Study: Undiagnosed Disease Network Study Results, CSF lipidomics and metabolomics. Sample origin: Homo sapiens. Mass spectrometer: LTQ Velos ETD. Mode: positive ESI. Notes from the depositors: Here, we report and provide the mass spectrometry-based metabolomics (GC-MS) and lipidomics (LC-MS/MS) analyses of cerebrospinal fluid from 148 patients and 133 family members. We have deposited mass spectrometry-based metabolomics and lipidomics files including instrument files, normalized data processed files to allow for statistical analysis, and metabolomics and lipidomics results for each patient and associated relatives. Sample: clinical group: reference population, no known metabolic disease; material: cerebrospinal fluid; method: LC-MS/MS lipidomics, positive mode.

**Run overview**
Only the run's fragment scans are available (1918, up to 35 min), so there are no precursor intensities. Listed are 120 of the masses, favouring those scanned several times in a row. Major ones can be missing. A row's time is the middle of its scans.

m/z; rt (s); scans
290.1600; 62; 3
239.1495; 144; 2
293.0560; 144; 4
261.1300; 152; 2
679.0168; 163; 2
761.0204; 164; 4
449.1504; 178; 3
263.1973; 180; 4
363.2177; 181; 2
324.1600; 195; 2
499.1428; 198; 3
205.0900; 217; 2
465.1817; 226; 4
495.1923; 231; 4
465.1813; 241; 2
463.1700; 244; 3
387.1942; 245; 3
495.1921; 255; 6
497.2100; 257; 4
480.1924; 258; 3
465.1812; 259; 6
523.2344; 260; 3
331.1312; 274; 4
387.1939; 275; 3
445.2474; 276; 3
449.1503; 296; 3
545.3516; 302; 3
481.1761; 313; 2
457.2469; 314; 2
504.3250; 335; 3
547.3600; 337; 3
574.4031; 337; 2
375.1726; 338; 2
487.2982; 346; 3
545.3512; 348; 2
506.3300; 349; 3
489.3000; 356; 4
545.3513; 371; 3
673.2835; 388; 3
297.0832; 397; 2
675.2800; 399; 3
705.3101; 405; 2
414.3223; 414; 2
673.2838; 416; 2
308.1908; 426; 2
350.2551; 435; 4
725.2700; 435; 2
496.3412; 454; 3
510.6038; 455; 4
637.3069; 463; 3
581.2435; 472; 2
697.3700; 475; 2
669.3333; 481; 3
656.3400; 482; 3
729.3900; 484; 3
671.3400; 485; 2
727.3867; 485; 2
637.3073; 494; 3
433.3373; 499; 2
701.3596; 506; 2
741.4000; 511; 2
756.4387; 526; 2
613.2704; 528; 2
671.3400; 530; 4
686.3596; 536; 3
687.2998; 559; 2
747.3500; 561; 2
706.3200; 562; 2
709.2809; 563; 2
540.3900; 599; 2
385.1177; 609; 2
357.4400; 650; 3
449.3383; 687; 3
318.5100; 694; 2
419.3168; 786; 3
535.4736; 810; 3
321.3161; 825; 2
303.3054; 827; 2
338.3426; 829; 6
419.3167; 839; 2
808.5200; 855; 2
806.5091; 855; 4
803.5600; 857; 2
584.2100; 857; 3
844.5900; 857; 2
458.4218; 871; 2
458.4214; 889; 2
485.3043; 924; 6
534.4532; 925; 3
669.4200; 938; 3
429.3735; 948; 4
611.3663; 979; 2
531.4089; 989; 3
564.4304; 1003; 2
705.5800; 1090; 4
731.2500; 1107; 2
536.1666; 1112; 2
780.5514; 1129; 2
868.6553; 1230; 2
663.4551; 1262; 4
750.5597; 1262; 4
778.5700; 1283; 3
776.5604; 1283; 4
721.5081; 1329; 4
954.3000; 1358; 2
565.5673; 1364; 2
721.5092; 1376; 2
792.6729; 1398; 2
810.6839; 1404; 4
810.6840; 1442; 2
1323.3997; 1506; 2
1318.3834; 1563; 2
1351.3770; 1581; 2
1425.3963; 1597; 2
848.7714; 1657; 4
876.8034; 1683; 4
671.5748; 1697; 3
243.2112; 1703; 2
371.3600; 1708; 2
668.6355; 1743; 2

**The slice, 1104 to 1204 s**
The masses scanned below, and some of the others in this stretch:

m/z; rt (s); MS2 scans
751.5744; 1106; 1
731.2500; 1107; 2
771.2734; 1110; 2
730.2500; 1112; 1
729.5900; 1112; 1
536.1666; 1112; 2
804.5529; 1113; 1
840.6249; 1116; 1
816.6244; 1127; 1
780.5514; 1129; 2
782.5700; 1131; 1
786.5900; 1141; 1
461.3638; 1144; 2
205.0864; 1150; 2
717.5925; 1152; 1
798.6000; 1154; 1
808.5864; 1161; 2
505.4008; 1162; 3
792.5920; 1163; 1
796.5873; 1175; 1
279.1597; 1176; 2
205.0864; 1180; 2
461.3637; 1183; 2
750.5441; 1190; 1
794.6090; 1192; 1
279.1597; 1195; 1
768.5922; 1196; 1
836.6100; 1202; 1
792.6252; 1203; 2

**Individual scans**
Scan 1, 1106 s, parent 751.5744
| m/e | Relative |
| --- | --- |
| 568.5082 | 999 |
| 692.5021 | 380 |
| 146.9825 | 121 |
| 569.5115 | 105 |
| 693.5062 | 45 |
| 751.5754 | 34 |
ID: Likely formula C41H81N2O6P ([M+Na]+, ion C41H81N2NaO6P+).
Fragment ions:
751.5754 C41H81N2NaO6P+ precursor
692.5021 C38H72NNaO6P+
568.5082 C36H67NNaO2+
146.9825 C2H5NaO4P+

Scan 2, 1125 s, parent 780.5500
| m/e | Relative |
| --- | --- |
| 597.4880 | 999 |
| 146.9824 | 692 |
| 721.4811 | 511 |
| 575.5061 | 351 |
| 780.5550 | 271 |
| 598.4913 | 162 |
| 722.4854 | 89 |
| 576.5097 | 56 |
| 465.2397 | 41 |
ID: A weak lead: PC 34:2, C42H80NO8P, [M+Na]+.
Fragment ions:
780.5550 C42H80NNaO8P+ precursor
721.4811 C39H71NaO8P+
575.5061 C37H67O4+
465.2397 C23H39NaO6P+
146.9824 C2H5NaO4P+

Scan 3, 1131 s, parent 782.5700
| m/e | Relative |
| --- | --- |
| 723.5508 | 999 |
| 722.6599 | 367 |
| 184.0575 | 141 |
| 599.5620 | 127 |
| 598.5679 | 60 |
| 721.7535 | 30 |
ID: Ion formula probably C44H81NO8P+.

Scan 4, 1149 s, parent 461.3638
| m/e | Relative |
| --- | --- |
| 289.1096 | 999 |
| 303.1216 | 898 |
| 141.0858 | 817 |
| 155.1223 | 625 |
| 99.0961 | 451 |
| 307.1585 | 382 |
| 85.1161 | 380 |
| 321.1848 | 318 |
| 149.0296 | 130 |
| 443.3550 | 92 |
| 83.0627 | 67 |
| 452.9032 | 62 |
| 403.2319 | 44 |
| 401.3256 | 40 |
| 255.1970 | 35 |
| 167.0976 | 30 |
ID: Ion formula probably C29H49O4+. This scan alone may not settle the call. Some main peaks are unassigned, so the spectrum may be mixed.

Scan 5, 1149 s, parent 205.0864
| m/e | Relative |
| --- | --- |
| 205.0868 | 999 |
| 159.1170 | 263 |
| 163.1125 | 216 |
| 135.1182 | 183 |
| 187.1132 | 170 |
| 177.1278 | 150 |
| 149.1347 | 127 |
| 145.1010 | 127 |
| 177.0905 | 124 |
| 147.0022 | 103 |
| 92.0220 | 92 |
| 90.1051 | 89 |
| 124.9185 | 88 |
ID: Ion formula probably C12H13O3+. This scan alone may not settle the call.

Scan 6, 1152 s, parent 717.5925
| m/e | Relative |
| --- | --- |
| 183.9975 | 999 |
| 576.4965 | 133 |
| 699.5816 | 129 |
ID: Ion formula probably C40H82N2O6P+. This scan alone may not settle the call. Some main peaks are unassigned, so the spectrum may be mixed.

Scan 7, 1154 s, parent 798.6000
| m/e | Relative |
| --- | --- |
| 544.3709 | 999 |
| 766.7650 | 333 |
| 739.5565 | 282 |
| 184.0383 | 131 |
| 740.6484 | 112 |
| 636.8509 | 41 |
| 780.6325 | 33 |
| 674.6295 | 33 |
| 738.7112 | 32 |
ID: Ion formula probably C45H85NO8P+. This scan alone may not settle the call.

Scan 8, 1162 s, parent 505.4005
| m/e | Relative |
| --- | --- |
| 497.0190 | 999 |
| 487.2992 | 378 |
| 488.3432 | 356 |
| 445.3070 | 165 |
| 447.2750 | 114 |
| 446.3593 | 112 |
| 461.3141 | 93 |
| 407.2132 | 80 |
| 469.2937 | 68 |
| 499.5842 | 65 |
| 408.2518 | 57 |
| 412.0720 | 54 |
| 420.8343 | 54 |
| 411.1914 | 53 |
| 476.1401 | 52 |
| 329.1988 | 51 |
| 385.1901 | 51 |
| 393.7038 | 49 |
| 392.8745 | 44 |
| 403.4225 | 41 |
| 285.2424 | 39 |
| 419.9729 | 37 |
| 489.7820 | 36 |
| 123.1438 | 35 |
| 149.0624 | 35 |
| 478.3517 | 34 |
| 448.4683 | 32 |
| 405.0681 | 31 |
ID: Ion formula probably C30H53N2O4+. This scan alone may not settle the call. Some main peaks are unassigned, so the spectrum may be mixed.

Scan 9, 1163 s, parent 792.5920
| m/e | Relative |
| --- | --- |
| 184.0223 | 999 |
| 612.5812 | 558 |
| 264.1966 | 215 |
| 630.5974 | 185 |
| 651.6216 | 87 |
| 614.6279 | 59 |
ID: Ion formula probably C46H83NO7P+. This scan alone may not settle the call.

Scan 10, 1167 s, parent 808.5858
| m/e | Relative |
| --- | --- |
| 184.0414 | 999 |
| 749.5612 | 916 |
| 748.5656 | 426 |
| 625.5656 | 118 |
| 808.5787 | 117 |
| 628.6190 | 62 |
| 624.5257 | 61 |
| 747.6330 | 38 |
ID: Ion formula probably C46H83NO8P+. This scan alone may not settle the call. Some main peaks are unassigned, so the spectrum may be mixed.

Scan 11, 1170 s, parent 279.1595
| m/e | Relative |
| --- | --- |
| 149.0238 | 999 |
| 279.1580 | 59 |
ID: Likely formula C16H22O4 ([M+H]+, ion C16H23O4+).
Fragment ions:
279.1580 C16H23O4+ precursor
149.0238 C8H5O3+

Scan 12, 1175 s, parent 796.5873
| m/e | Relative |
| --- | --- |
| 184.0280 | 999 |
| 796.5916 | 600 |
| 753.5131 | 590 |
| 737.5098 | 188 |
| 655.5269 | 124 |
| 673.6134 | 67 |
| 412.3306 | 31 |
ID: Composition C45H83NO8P+; not identified further. This scan alone may not settle the call.

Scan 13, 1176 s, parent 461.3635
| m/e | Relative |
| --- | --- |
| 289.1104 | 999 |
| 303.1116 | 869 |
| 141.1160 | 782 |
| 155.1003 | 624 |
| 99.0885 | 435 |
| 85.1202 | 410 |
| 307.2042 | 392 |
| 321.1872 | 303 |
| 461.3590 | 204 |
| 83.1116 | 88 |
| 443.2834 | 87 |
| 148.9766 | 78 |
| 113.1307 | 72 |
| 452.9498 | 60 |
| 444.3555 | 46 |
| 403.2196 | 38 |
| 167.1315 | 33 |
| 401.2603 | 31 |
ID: Ion formula probably C29H49O4+. This scan alone may not settle the call. Some main peaks are unassigned, so the spectrum may be mixed.

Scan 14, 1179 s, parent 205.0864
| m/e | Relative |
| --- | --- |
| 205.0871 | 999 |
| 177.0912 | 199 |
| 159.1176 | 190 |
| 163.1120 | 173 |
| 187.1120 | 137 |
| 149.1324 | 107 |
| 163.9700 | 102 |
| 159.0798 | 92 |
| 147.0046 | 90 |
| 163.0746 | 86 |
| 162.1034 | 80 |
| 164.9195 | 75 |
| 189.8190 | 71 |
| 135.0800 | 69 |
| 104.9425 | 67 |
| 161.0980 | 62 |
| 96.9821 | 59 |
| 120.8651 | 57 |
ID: Ion formula probably C12H13O3+.

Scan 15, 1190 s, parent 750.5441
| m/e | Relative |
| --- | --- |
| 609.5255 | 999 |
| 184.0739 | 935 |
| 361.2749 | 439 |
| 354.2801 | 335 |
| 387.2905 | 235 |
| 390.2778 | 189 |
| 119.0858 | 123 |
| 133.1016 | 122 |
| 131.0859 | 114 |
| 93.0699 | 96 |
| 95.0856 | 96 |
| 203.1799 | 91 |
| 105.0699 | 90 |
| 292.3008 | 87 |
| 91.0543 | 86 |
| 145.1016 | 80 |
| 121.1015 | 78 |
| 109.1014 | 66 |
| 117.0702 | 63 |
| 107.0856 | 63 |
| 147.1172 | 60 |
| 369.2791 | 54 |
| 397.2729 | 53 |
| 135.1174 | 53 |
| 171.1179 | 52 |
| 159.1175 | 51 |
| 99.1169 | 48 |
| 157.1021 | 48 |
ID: Composition C43H77NO7P+; not identified further.
Fragment ions:
609.5255 C41H69O3+
397.2729 C19H42O6P+
390.2778 C20H41NO4P+
387.2905 C25H39O3+
361.2749 C23H37O3+
354.2801 C24H36NO+
292.3008 C20H38N+
203.1799 C15H23+
184.0739 C5H15NO4P+
171.1179 C13H15+
159.1175 C12H15+
157.1021 C12H13+
147.1172 C11H15+
145.1016 C11H13+
135.1174 C10H15+
133.1016 C10H13+
131.0859 C10H11+
121.1015 C9H13+
119.0858 C9H11+
117.0702 C9H9+
109.1014 C8H13+
107.0856 C8H11+
105.0699 C8H9+
99.1169 C7H15+
95.0856 C7H11+
93.0699 C7H9+
91.0543 C7H7+

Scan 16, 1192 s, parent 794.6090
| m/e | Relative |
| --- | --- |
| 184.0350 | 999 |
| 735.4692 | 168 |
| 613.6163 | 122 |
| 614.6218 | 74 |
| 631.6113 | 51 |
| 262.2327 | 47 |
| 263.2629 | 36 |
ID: Ion formula probably C46H85NO7P+. This scan alone may not settle the call.

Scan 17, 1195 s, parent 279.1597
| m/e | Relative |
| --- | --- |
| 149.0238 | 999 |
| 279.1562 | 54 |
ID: Tentatively Dibutyl phthalate, CCCCOC(=O)c1ccccc1C(=O)OCCCC or a related isomer (C16H22O4, [M+H]+).
Fragment ions:
149.0238 C8H5O3+

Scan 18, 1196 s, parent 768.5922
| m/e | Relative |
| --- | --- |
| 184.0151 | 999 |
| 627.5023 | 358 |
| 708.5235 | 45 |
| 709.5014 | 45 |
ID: Ion formula probably C44H83NO7P+. This scan alone may not settle the call.

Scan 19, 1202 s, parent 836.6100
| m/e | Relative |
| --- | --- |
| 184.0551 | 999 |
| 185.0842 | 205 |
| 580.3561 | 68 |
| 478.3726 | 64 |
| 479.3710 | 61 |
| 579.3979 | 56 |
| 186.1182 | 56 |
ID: Ion formula probably C48H85NO8P+. The selected precursor is its M+2 isotope peak.

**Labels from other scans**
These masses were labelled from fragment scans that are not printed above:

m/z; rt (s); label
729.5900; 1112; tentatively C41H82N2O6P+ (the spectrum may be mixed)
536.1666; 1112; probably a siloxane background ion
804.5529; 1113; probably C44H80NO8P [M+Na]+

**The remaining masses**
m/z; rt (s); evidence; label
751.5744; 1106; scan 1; probably C41H81N2O6P [M+Na]+
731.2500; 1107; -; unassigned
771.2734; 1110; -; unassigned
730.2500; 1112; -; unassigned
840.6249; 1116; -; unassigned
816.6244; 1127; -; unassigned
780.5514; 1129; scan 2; tentatively PC 34:2, C42H80NO8P [M+Na]+
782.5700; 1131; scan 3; tentatively C44H81NO8P+
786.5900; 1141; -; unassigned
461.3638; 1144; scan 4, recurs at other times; tentatively C29H49O4+ (the spectrum may be mixed) (perhaps background, or a peak's tail)
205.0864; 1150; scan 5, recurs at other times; tentatively C12H13O3+ (perhaps background, or a peak's tail)
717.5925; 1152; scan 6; tentatively C40H82N2O6P+ (the spectrum may be mixed)
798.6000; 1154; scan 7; tentatively C45H85NO8P+
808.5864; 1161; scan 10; tentatively C46H83NO8P+ (the spectrum may be mixed)
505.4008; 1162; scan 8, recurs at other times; tentatively C30H53N2O4+ (the spectrum may be mixed) (perhaps background, or a peak's tail)
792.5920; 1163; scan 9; tentatively C46H83NO7P+
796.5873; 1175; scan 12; probably C45H83NO8P+
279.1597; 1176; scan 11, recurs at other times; probably C16H22O4 [M+H]+ (perhaps background, or a peak's tail)
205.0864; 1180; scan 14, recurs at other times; tentatively C12H13O3+ (perhaps background, or a peak's tail)
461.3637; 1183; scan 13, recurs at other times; tentatively C29H49O4+ (the spectrum may be mixed) (perhaps background, or a peak's tail)
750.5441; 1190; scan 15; C43H77NO7P+
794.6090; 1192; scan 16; tentatively C46H85NO7P+
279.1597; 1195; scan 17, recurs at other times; tentatively Dibutyl phthalate or an isomer, C16H22O4 [M+H]+, usually a lab contaminant (perhaps background, or a peak's tail)
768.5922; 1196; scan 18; tentatively C44H83NO7P+
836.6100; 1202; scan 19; perhaps an isotope peak of C48H85NO8P+
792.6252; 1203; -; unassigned